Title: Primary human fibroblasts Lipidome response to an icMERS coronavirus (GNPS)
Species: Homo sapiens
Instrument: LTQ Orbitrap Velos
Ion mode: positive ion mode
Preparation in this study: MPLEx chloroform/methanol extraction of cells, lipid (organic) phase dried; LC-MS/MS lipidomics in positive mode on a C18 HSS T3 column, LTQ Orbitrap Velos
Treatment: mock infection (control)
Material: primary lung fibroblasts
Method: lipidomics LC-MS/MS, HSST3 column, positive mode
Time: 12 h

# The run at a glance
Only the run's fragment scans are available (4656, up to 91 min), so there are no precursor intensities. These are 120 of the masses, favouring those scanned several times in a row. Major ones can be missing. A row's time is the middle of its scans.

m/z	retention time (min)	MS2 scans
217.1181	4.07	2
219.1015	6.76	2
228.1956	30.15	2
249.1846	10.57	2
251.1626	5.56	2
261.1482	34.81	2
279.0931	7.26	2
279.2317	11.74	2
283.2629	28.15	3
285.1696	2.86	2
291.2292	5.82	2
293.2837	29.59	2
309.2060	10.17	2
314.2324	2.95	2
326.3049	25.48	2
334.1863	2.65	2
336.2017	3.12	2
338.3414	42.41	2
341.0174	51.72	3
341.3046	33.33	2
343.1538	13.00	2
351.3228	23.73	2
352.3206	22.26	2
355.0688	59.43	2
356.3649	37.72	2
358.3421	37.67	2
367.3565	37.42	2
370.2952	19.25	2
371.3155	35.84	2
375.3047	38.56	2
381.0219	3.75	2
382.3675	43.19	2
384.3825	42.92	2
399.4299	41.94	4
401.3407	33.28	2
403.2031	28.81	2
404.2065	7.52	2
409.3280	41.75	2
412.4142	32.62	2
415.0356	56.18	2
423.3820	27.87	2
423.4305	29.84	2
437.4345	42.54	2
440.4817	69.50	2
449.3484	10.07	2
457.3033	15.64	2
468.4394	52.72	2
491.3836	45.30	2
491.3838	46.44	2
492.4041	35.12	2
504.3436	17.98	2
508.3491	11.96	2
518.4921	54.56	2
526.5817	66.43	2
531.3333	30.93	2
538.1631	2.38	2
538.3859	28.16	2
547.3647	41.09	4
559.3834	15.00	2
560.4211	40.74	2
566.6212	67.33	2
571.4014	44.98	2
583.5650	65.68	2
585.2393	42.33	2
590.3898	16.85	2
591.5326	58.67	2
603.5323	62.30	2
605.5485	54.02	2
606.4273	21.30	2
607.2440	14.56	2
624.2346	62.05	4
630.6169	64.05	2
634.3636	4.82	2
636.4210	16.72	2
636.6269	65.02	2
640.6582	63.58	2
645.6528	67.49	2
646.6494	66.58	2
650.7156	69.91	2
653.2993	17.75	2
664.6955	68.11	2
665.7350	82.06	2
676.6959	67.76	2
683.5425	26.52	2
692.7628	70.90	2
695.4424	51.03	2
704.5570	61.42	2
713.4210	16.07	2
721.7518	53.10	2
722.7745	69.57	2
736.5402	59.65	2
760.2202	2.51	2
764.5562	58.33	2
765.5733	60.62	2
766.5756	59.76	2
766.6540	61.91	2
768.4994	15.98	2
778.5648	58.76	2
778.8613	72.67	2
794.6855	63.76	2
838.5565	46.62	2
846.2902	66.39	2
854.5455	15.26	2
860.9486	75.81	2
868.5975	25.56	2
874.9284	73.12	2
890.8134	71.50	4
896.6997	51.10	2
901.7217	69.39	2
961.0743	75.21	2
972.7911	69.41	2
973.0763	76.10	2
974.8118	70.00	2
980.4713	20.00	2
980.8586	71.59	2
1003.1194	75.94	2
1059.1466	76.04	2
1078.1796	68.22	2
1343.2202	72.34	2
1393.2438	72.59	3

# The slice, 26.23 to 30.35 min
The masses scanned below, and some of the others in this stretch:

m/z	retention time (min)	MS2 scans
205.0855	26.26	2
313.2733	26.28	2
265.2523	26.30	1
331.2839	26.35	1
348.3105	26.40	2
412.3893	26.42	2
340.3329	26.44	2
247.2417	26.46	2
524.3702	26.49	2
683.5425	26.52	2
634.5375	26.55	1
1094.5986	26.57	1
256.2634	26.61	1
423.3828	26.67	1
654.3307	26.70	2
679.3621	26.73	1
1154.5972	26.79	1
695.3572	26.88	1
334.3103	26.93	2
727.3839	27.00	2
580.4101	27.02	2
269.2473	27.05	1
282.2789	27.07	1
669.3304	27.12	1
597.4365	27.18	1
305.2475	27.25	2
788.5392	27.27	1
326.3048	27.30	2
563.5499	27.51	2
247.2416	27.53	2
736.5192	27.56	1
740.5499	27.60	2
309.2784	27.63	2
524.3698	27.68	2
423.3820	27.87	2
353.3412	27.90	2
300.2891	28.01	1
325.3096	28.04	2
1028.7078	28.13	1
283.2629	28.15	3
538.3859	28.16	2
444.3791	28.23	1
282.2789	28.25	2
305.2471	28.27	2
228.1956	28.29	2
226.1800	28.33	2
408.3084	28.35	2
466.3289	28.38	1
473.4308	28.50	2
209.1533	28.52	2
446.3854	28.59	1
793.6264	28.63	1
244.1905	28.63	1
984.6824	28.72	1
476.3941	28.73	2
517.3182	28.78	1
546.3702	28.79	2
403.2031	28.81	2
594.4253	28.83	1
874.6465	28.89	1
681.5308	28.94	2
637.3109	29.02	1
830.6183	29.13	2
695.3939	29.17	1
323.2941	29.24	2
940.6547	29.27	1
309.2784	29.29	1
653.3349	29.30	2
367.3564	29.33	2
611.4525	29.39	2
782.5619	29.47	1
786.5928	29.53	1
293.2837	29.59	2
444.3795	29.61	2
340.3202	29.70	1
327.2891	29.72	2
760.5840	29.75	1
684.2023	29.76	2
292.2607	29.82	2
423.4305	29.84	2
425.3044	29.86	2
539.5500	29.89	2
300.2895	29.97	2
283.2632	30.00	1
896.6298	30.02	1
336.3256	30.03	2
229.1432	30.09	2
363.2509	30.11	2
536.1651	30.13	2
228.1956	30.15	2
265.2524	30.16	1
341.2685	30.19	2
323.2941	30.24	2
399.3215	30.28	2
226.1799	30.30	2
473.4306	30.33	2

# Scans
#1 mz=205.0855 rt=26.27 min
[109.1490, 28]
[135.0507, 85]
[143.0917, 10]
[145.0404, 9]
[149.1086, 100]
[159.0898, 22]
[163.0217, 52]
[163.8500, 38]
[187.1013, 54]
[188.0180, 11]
Ion formula C12H13O3+; adduct and structure open. This scan alone may not settle the call. Some main peaks are unassigned, so the spectrum may be mixed.

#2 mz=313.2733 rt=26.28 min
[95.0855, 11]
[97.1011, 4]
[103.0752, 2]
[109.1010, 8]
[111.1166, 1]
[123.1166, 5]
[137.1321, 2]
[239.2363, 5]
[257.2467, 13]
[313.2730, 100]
Probably MG 16:0, C19H38O4, as [M+H-H2O]+.
Fragment ions:
- m/z 313.2730 C19H37O3+ precursor
- m/z 257.2467 C16H33O2+ (C3H4O lost)
- m/z 239.2363 C16H31O+ (C3H6O2 lost)
- m/z 137.1321 C10H17+ (C9H20O3 lost)
- m/z 123.1166 C9H15+ (C10H22O3 lost)
- m/z 111.1166 C8H15+
- m/z 109.1010 C8H13+
- m/z 103.0752 C5H11O2+
- m/z 97.1011 C7H13+
- m/z 95.0855 C7H11+

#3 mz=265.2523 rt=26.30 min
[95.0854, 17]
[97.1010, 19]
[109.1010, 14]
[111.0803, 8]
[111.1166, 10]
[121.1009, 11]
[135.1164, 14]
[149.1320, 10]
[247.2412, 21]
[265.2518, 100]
Ion formula C18H33O+; adduct and structure open. Class: Fatty Acyls.
Fragment ions:
- m/z 265.2518 C18H33O+ precursor
- m/z 247.2412 C18H31+ (H2O lost)
- m/z 149.1320 C11H17+ (C7H16O lost)
- m/z 135.1164 C10H15+ (C8H18O lost)
- m/z 121.1009 C9H13+ (C9H20O lost)
- m/z 111.1166 C8H15+ (C10H18O lost)
- m/z 111.0803 C7H11O+ (C11H22 lost)
- m/z 109.1010 C8H13+ (C10H20O lost)
- m/z 97.1010 C7H13+ (C11H20O lost)
- m/z 95.0854 C7H11+ (C11H22O lost)

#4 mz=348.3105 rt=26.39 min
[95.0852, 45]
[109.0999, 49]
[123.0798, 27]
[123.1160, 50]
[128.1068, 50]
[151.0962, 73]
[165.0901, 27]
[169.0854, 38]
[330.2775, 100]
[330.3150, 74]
Low-mass fragments fit 95.0852 C7H11+. No formula scored well. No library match.

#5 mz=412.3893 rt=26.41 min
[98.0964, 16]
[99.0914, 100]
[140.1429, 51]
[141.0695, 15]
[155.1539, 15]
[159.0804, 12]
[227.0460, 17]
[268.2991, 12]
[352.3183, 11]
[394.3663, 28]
Low-mass fragments fit 155.1539 C9H19N2+, 141.0695 C11H9+, 140.1429 C9H18N+, 99.0914 C5H11N2+, 98.0964 C6H12N+. Ranked ion formulas (unconfirmed): C24H50N3O2+, score 0.15. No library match.

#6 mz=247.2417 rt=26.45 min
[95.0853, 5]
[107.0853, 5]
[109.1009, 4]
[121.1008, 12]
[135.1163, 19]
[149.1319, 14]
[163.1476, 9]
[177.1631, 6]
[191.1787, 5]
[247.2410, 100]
Ion formula C18H31+; adduct and structure open.
Fragment ions:
- m/z 247.2410 C18H31+ precursor
- m/z 191.1787 C14H23+ (C4H8 lost)
- m/z 177.1631 C13H21+ (C5H10 lost)
- m/z 163.1476 C12H19+ (C6H12 lost)
- m/z 149.1319 C11H17+ (C7H14 lost)
- m/z 135.1163 C10H15+ (C8H16 lost)
- m/z 121.1008 C9H13+ (C9H18 lost)
- m/z 109.1009 C8H13+ (C10H18 lost)
- m/z 107.0853 C8H11+ (C10H20 lost)
- m/z 95.0853 C7H11+ (C11H20 lost)

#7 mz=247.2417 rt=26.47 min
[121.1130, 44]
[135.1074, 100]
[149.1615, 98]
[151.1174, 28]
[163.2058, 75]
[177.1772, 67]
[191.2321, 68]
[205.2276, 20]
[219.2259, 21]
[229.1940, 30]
Ion formula C18H31+; adduct and structure open. This scan alone may not settle the call. Some main peaks are unassigned, so the spectrum may be mixed.

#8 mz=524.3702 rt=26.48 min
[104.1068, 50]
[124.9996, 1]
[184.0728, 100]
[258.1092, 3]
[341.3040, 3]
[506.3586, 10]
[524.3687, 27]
lysophosphatidylcholine; LPC 18:0; C26H54NO7P; [M+H]+. Branching and the place of the chain on the backbone are not determined.
Fragment ions:
- m/z 524.3687 C26H55NO7P+ precursor
- m/z 506.3586 C26H53NO6P+ (H2O lost)
- m/z 184.0728 C5H15NO4P+
- m/z 104.1068 C5H14NO+

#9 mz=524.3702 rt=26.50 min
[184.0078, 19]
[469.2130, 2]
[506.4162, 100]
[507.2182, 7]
Ion formula C26H55NO7P+; adduct and structure open. Some main peaks are unassigned, so the spectrum may be mixed.

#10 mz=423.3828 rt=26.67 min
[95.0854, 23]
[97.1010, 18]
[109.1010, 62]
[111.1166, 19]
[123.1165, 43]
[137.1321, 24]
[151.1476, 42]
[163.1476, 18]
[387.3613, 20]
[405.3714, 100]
Ion formula C27H51O3+; adduct and structure open.
Fragment ions:
- m/z 405.3714 C27H49O2+ (H2O lost)
- m/z 387.3613 C27H47O+ (2 H2O lost)
- m/z 163.1476 C12H19+
- m/z 151.1476 C11H19+
- m/z 137.1321 C10H17+
- m/z 123.1165 C9H15+
- m/z 111.1166 C8H15+
- m/z 109.1010 C8H13+
- m/z 97.1010 C7H13+
- m/z 95.0854 C7H11+

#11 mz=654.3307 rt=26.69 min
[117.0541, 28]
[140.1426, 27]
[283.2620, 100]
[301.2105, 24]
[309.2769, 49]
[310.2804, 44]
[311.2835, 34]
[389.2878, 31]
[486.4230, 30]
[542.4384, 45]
Low-mass fragments fit 140.1426 C9H18N+, 117.0541 C5H9O3+. No formula scored well. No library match.

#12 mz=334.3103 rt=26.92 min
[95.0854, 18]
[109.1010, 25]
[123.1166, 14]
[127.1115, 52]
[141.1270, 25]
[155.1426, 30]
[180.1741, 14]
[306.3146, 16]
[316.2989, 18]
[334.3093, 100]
Ion formula C22H40NO+; adduct and structure open.
Fragment ions:
- m/z 334.3093 C22H40NO+ precursor
- m/z 316.2989 C22H38N+ (H2O lost)
- m/z 306.3146 C21H40N+ (CO lost)
- m/z 180.1741 C12H22N+ (C10H18O lost)
- m/z 155.1426 C10H19O+ (C12H21N lost)
- m/z 141.1270 C9H17O+ (C13H23N lost)
- m/z 127.1115 C8H15O+
- m/z 123.1166 C9H15+
- m/z 109.1010 C8H13+
- m/z 95.0854 C7H11+

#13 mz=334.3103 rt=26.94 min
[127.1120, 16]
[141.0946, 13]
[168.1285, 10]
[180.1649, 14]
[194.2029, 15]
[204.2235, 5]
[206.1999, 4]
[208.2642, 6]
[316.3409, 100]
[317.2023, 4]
Ion formula C22H40NO+; adduct and structure open. This scan alone may not settle the call. Some main peaks are unassigned, so the spectrum may be mixed.

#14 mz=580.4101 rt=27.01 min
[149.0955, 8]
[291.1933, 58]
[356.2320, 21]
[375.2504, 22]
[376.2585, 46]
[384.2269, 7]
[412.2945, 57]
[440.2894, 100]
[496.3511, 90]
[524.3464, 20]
Tentative composition C35H54N3O4+.
Fragment ions:
- m/z 524.3464 C31H46N3O4+ (C4H8 lost)
- m/z 496.3511 C30H46N3O3+ (C5H8O lost)
- m/z 440.2894 C26H38N3O3+ (C9H16O lost)
- m/z 412.2945 C25H38N3O2+ (C10H16O2 lost)
- m/z 384.2269 C22H30N3O3+ (C13H24O lost)
- m/z 376.2585 C21H34N3O3+
- m/z 375.2504 C23H35O4+
- m/z 356.2320 C21H30N3O2+
- m/z 149.0955 C10H13O+

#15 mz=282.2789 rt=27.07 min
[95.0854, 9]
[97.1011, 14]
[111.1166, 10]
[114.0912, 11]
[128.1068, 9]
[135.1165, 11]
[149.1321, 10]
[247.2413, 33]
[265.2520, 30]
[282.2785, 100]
Lipid FA 18:1 amide (C18H35NO, [M+H]+), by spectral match. Belongs to fatty acid amide.
Fragment ions:
- m/z 282.2785 C18H36NO+ precursor
- m/z 265.2520 C18H33O+ (NH3 lost)
- m/z 247.2413 C18H31+ (H2O + NH3 lost)
- m/z 149.1321 C11H17+
- m/z 135.1165 C10H15+
- m/z 128.1068 C7H14NO+ (C11H22 lost)
- m/z 114.0912 C6H12NO+ (C12H24 lost)
- m/z 111.1166 C8H15+ (C10H21NO lost)
- m/z 97.1011 C7H13+ (C11H23NO lost)
- m/z 95.0854 C7H11+ (C11H25NO lost)

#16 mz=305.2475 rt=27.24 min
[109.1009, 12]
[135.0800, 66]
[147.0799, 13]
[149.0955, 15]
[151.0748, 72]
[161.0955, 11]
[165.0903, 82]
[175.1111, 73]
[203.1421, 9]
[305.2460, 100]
Ion formula C20H33O2+; adduct and structure open.
Fragment ions:
- m/z 305.2460 C20H33O2+ precursor
- m/z 203.1421 C14H19O+ (C6H14O lost)
- m/z 175.1111 C12H15O+ (C8H18O lost)
- m/z 165.0903 C10H13O2+ (C10H20 lost)
- m/z 161.0955 C11H13O+ (C9H20O lost)
- m/z 151.0748 C9H11O2+ (C11H22 lost)
- m/z 149.0955 C10H13O+ (C10H20O lost)
- m/z 147.0799 C10H11O+ (C10H22O lost)
- m/z 135.0800 C9H11O+ (C11H22O lost)
- m/z 109.1009 C8H13+ (C12H20O2 lost)

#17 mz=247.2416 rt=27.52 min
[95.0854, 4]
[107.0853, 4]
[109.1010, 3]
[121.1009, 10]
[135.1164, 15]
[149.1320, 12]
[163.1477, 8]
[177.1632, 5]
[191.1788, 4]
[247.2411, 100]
Ion formula C18H31+; adduct and structure open.
Fragment ions:
- m/z 247.2411 C18H31+ precursor
- m/z 191.1788 C14H23+ (C4H8 lost)
- m/z 177.1632 C13H21+ (C5H10 lost)
- m/z 163.1477 C12H19+ (C6H12 lost)
- m/z 149.1320 C11H17+ (C7H14 lost)
- m/z 135.1164 C10H15+ (C8H16 lost)
- m/z 121.1009 C9H13+ (C9H18 lost)
- m/z 109.1010 C8H13+ (C10H18 lost)
- m/z 107.0853 C8H11+ (C10H20 lost)
- m/z 95.0854 C7H11+ (C11H20 lost)

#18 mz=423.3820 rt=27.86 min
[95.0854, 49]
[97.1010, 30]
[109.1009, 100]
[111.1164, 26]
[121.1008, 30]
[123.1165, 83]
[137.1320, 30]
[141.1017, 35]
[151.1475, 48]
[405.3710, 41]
Ion formula C27H51O3+; adduct and structure open.
Fragment ions:
- m/z 405.3710 C27H49O2+ (H2O lost)
- m/z 151.1475 C11H19+
- m/z 137.1320 C10H17+
- m/z 123.1165 C9H15+
- m/z 121.1008 C9H13+
- m/z 111.1164 C8H15+
- m/z 109.1009 C8H13+
- m/z 97.1010 C7H13+
- m/z 95.0854 C7H11+

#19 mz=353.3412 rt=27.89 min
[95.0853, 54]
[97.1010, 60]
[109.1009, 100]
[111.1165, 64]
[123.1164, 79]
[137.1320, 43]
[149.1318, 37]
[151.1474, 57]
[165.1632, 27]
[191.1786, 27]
Likely formula C23H44O2 ([M+H]+, ion C23H45O2+).
Fragment ions:
- m/z 191.1786 C14H23+
- m/z 165.1632 C12H21+ (C11H24O2 lost)
- m/z 151.1474 C11H19+
- m/z 149.1318 C11H17+
- m/z 137.1320 C10H17+
- m/z 123.1164 C9H15+
- m/z 111.1165 C8H15+
- m/z 109.1009 C8H13+
- m/z 97.1010 C7H13+
- m/z 95.0853 C7H11+

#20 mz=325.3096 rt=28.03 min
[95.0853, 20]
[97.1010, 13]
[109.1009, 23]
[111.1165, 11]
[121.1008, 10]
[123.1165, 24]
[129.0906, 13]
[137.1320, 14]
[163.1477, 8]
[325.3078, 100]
Likely formula C21H40O2 ([M+H]+, ion C21H41O2+).
Fragment ions:
- m/z 325.3078 C21H41O2+ precursor
- m/z 163.1477 C12H19+
- m/z 137.1320 C10H17+ (C11H24O2 lost)
- m/z 129.0906 C7H13O2+ (C14H28 lost)
- m/z 123.1165 C9H15+
- m/z 121.1008 C9H13+
- m/z 111.1165 C8H15+
- m/z 109.1009 C8H13+
- m/z 97.1010 C7H13+
- m/z 95.0853 C7H11+

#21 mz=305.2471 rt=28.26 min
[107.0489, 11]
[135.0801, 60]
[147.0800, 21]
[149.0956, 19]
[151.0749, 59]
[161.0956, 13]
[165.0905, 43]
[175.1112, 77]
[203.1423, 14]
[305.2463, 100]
Ion formula C20H33O2+; adduct and structure open.
Fragment ions:
- m/z 305.2463 C20H33O2+ precursor
- m/z 203.1423 C14H19O+ (C6H14O lost)
- m/z 175.1112 C12H15O+ (C8H18O lost)
- m/z 165.0905 C10H13O2+ (C10H20 lost)
- m/z 161.0956 C11H13O+ (C9H20O lost)
- m/z 151.0749 C9H11O2+ (C11H22 lost)
- m/z 149.0956 C10H13O+ (C10H20O lost)
- m/z 147.0800 C10H11O+ (C10H22O lost)
- m/z 135.0801 C9H11O+ (C11H22O lost)
- m/z 107.0489 C7H7O+ (C13H26O lost)

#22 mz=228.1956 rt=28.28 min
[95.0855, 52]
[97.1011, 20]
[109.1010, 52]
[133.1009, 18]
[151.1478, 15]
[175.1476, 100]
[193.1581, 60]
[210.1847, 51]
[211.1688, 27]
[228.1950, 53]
Ion formula C13H26NO2+; adduct and structure open. Class: Fatty Acyls.
Fragment ions:
- m/z 228.1950 C13H26NO2+ precursor
- m/z 211.1688 C13H23O2+ (NH3 lost)
- m/z 210.1847 C13H24NO+ (H2O lost)
- m/z 193.1581 C13H21O+ (H2O + NH3 lost)
- m/z 175.1476 C13H19+ (2 H2O + NH3 lost)
- m/z 151.1478 C11H19+ (C2H7NO2 lost)
- m/z 133.1009 C10H13+
- m/z 109.1010 C8H13+ (C5H13NO2 lost)
- m/z 97.1011 C7H13+ (C6H13NO2 lost)
- m/z 95.0855 C7H11+ (C6H15NO2 lost)

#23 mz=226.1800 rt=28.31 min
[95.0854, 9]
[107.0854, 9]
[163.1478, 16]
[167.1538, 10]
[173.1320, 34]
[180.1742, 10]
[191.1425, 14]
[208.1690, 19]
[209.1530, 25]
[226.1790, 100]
Ion formula C13H24NO2+; adduct and structure open.
Fragment ions:
- m/z 226.1790 C13H24NO2+ precursor
- m/z 209.1530 C13H21O2+ (NH3 lost)
- m/z 208.1690 C13H22NO+ (H2O lost)
- m/z 191.1425 C13H19O+ (H2O + NH3 lost)
- m/z 180.1742 C12H22N+ (CH2O2 lost)
- m/z 173.1320 C13H17+ (2 H2O + NH3 lost)
- m/z 163.1478 C12H19+ (CH5NO2 lost)
- m/z 107.0854 C8H11+ (C5H13NO2 lost)
- m/z 95.0854 C7H11+ (C6H13NO2 lost)

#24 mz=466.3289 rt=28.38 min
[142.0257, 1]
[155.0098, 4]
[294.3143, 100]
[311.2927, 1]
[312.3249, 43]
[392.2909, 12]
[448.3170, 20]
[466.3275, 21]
Likely formula C23H48NO6P ([M+H]+, ion C23H49NO6P+). Class: Glycerophospholipids.
Fragment ions:
- m/z 466.3275 C23H49NO6P+ precursor
- m/z 448.3170 C23H47NO5P+ (H2O lost)
- m/z 392.2909 C20H43NO4P+ (C3H6O2 lost)
- m/z 312.3249 C20H42NO+ (C3H7O5P lost)
- m/z 294.3143 C20H40N+ (C3H9O6P lost)
- m/z 155.0098 C3H8O5P+

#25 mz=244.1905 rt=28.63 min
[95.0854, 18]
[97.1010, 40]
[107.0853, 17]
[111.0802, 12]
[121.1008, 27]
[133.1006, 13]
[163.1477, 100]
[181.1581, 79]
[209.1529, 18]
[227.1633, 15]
Ion formula C13H26NO3+; adduct and structure open.
Fragment ions:
- m/z 227.1633 C13H23O3+ (NH3 lost)
- m/z 209.1529 C13H21O2+ (H2O + NH3 lost)
- m/z 181.1581 C12H21O+ (CH5NO2 lost)
- m/z 163.1477 C12H19+
- m/z 133.1006 C10H13+
- m/z 121.1008 C9H13+
- m/z 111.0802 C7H11O+ (C6H15NO2 lost)
- m/z 107.0853 C8H11+
- m/z 97.1010 C7H13+ (C6H13NO3 lost)
- m/z 95.0854 C7H11+ (C6H15NO3 lost)

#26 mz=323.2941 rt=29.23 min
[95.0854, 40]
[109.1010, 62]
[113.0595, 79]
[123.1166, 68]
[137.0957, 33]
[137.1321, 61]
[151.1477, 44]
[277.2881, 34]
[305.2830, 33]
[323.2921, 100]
Likely formula C21H38O2 ([M+H]+, ion C21H39O2+).
Fragment ions:
- m/z 323.2921 C21H39O2+ precursor
- m/z 305.2830 C21H37O+ (H2O lost)
- m/z 277.2881 C20H37+ (CH2O2 lost)
- m/z 151.1477 C11H19+ (C10H20O2 lost)
- m/z 137.1321 C10H17+ (C11H22O2 lost)
- m/z 137.0957 C9H13O+ (C12H26O lost)
- m/z 123.1166 C9H15+
- m/z 113.0595 C6H9O2+
- m/z 109.1010 C8H13+
- m/z 95.0854 C7H11+

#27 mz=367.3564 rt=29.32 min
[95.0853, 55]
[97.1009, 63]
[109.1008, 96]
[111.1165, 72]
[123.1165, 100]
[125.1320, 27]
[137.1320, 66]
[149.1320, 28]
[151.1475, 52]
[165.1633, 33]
Ion formula C24H47O2+; adduct and structure open.
Fragment ions:
- m/z 165.1633 C12H21+
- m/z 151.1475 C11H19+
- m/z 149.1320 C11H17+
- m/z 137.1320 C10H17+
- m/z 125.1320 C9H17+
- m/z 123.1165 C9H15+
- m/z 111.1165 C8H15+
- m/z 109.1008 C8H13+
- m/z 97.1009 C7H13+
- m/z 95.0853 C7H11+

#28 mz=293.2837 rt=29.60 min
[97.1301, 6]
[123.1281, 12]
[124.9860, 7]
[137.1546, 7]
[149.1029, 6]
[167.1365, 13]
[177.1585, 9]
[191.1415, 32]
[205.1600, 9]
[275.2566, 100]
Ion formula C20H37O+; adduct and structure open. This scan alone may not settle the call. Some main peaks are unassigned, so the spectrum may be mixed.

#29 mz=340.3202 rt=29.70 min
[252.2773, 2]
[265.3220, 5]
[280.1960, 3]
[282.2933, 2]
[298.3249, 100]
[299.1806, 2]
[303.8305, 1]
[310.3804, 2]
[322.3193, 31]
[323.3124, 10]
Ion formula C21H42NO2+; adduct and structure open. This scan alone may not settle the call.

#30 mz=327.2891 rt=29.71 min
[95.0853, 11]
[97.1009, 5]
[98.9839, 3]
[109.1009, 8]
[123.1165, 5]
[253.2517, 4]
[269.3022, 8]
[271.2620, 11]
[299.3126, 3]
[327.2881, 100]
Probably MG 17:0, C20H40O4, as [M+H-H2O]+.
Fragment ions:
- m/z 327.2881 C20H39O3+ precursor
- m/z 271.2620 C17H35O2+ (C3H4O lost)
- m/z 253.2517 C17H33O+ (C3H6O2 lost)
- m/z 123.1165 C9H15+
- m/z 109.1009 C8H13+
- m/z 97.1009 C7H13+
- m/z 95.0853 C7H11+

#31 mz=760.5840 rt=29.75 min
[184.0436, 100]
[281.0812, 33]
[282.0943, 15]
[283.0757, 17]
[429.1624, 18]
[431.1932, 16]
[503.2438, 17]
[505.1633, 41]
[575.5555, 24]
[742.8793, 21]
Tentative composition C42H83NO8P+.

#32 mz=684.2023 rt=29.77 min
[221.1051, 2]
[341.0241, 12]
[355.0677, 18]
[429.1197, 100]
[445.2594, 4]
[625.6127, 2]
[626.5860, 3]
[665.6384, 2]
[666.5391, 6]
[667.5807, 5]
Likely siloxane background ion. This scan alone may not settle the call.

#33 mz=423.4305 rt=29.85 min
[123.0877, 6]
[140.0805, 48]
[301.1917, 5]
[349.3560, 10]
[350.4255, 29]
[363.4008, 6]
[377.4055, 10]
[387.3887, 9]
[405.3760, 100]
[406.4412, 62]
Ion formula C27H55N2O+; adduct and structure open. This scan alone may not settle the call.

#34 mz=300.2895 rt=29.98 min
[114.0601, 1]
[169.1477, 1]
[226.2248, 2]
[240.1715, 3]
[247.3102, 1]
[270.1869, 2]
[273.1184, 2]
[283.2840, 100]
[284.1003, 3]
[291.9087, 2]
A weak lead: SPB 18:1;O2, C18H37NO2, [M+H]+.

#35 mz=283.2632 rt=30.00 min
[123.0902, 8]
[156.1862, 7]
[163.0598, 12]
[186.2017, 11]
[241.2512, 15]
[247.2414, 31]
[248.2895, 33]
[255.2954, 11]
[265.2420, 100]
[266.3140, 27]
Likely formula C18H34O2 ([M+H]+, ion C18H35O2+).

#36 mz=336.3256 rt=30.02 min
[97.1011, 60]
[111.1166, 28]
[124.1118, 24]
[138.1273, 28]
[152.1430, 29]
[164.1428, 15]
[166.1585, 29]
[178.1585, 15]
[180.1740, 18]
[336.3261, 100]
Likely formula C22H41NO ([M+H]+, ion C22H42NO+).
Fragment ions:
- m/z 336.3261 C22H42NO+ precursor
- m/z 180.1740 C12H22N+ (C10H20O lost)
- m/z 178.1585 C12H20N+ (C10H22O lost)
- m/z 166.1585 C11H20N+ (C11H22O lost)
- m/z 164.1428 C11H18N+ (C11H24O lost)
- m/z 152.1430 C10H18N+ (C12H24O lost)
- m/z 138.1273 C9H16N+ (C13H26O lost)
- m/z 124.1118 C8H14N+
- m/z 111.1166 C8H15+
- m/z 97.1011 C7H13+

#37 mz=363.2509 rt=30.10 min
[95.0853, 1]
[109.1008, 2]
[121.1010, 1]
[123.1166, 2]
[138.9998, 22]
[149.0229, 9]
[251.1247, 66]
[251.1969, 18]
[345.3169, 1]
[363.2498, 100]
Likely Bis(2-ethylhexyl), CCCCC(CC)COC(=O)C=CC(=O)OCC(CC)CCCC or a close isomer (C20H36O4, [M+Na]+). Class: Fatty Acyls.
Fragment ions:
- m/z 363.2498 C20H36NaO4+ precursor
- m/z 251.1969 C14H28NaO2+ (C6H8O2 lost)
- m/z 251.1247 C12H20NaO4+ (C8H16 lost)
- m/z 138.9998 C4H4NaO4+
Structure candidates for C20H36O4 [M+Na]+, most likely first:
- Bis(2-ethylhexyl), CCCCC(CC)COC(=O)C=CC(=O)OCC(CC)CCCC (0.38)
- 2-Butenedioic acid (2Z)-, dioctyl ester, CCCCCCCCOC(=O)C=CC(=O)OCCCCCCCC (0.07)
- bis(6-methylheptyl) (Z)-but-2-enedioate, CC(C)CCCCCOC(=O)C=CC(=O)OCCCCCC(C)C (0.03)
- none of these (0.52)

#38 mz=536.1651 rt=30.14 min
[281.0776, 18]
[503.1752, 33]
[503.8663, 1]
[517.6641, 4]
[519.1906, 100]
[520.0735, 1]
Likely siloxane background ion. This scan alone may not settle the call.

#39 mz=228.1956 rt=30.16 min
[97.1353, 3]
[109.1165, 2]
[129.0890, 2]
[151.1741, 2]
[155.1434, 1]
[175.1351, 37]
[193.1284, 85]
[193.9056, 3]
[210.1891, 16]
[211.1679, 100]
Ion formula C13H26NO2+; adduct and structure open. This scan alone may not settle the call.

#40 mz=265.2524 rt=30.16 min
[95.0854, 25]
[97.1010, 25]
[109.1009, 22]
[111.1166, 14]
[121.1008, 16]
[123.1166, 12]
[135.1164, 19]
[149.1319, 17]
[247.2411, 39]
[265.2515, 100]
Ion formula C18H33O+; adduct and structure open. Class: Fatty Acyls.
Fragment ions:
- m/z 265.2515 C18H33O+ precursor
- m/z 247.2411 C18H31+ (H2O lost)
- m/z 149.1319 C11H17+ (C7H16O lost)
- m/z 135.1164 C10H15+ (C8H18O lost)
- m/z 123.1166 C9H15+ (C9H18O lost)
- m/z 121.1008 C9H13+ (C9H20O lost)
- m/z 111.1166 C8H15+ (C10H18O lost)
- m/z 109.1009 C8H13+ (C10H20O lost)
- m/z 97.1010 C7H13+ (C11H20O lost)
- m/z 95.0854 C7H11+ (C11H22O lost)

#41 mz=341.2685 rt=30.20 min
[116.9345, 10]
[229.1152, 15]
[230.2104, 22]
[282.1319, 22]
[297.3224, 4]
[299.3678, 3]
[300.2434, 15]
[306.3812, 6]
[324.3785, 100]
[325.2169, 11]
Tentative composition C20H37O4+. This ion alone may not settle the call. Some main peaks are unassigned, so the spectrum may be mixed.

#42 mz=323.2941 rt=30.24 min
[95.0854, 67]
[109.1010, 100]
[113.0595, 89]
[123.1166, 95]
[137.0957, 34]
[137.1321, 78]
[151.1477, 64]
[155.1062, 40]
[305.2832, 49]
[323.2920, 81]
Likely formula C21H38O2 ([M+H]+, ion C21H39O2+).
Fragment ions:
- m/z 323.2920 C21H39O2+ precursor
- m/z 305.2832 C21H37O+ (H2O lost)
- m/z 155.1062 C9H15O2+ (C12H24 lost)
- m/z 151.1477 C11H19+ (C10H20O2 lost)
- m/z 137.1321 C10H17+ (C11H22O2 lost)
- m/z 137.0957 C9H13O+ (C12H26O lost)
- m/z 123.1166 C9H15+
- m/z 113.0595 C6H9O2+
- m/z 109.1010 C8H13+
- m/z 95.0854 C7H11+

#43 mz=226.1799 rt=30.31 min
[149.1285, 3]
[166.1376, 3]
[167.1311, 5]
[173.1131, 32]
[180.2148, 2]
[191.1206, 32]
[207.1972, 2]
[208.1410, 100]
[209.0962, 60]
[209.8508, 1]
Ion formula C13H24NO2+; adduct and structure open. This scan alone may not settle the call. Some main peaks are unassigned, so the spectrum may be mixed.

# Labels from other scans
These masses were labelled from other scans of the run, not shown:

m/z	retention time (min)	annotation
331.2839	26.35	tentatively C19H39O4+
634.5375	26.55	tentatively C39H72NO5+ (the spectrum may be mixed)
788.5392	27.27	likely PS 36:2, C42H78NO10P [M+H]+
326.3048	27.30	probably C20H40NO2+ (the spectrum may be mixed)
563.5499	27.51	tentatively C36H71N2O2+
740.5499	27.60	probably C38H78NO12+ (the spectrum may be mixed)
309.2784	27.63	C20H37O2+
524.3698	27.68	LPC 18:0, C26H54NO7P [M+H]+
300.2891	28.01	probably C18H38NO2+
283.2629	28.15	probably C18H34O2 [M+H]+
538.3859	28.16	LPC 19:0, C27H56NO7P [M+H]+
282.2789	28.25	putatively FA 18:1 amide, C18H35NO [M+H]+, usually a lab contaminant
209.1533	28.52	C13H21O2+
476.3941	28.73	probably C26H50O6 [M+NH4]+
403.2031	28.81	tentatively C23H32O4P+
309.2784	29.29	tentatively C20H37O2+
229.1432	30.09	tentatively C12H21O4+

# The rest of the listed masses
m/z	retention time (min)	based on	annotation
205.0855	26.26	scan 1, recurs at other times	probably C12H13O3+ (the spectrum may be mixed) (perhaps background, or a peak's tail)
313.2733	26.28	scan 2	likely MG 16:0, C19H38O4 [M+H-H2O]+
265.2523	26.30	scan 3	C18H33O+
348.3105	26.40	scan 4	unknown
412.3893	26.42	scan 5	unknown
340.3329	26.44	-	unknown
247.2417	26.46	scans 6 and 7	C18H31+
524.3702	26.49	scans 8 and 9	LPC 18:0, C26H54NO7P [M+H]+
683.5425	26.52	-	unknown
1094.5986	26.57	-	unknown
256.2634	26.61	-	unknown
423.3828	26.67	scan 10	C27H51O3+
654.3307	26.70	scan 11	unknown
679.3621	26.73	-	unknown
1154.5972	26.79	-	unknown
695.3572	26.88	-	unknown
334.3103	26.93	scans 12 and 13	C22H40NO+
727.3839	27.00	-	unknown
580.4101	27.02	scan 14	tentatively C35H54N3O4+
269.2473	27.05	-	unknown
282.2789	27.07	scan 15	putatively FA 18:1 amide, C18H35NO [M+H]+, usually a lab contaminant
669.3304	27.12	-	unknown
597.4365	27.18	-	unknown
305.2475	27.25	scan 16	C20H33O2+
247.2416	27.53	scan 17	C18H31+
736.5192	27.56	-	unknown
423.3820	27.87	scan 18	C27H51O3+
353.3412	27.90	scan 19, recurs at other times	probably C23H44O2 [M+H]+ (perhaps background, or a peak's tail)
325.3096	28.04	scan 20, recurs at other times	probably C21H40O2 [M+H]+ (perhaps background, or a peak's tail)
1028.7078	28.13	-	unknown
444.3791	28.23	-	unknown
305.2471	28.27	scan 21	C20H33O2+
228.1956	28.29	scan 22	C13H26NO2+
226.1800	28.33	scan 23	C13H24NO2+
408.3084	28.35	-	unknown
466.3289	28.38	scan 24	probably C23H48NO6P [M+H]+
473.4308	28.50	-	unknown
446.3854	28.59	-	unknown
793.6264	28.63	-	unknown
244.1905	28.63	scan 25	C13H26NO3+
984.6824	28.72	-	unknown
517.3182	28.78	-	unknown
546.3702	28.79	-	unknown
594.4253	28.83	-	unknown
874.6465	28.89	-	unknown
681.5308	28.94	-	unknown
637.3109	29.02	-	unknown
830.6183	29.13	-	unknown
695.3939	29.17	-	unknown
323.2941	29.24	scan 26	probably C21H38O2 [M+H]+
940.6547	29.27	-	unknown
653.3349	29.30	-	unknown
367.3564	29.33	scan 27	C24H47O2+
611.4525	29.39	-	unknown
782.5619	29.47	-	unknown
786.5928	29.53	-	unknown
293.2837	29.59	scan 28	probably C20H37O+ (the spectrum may be mixed)
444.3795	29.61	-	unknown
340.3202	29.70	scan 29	probably C21H42NO2+
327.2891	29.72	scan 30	likely MG 17:0, C20H40O4 [M+H-H2O]+
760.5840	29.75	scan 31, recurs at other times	tentatively C42H83NO8P+ (perhaps background, or a peak's tail)
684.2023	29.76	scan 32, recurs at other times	probably a siloxane background ion (perhaps background, or a peak's tail)
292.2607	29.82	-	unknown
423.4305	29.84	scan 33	probably C27H55N2O+
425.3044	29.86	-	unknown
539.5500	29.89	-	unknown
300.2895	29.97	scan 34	tentatively SPB 18:1;O2, C18H37NO2 [M+H]+
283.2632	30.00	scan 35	probably C18H34O2 [M+H]+
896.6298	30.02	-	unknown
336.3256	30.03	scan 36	probably C22H41NO [M+H]+
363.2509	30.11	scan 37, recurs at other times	likely Bis(2-ethylhexyl) or an isomer, C20H36O4 [M+Na]+, usually a lab contaminant (perhaps background, or a peak's tail)
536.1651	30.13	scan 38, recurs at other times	probably a siloxane background ion (perhaps background, or a peak's tail)
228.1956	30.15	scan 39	probably C13H26NO2+
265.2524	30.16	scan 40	C18H33O+
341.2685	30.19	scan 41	tentatively C20H37O4+ (the spectrum may be mixed)
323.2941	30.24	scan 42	probably C21H38O2 [M+H]+
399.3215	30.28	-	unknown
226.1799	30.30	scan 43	probably C13H24NO2+ (the spectrum may be mixed)
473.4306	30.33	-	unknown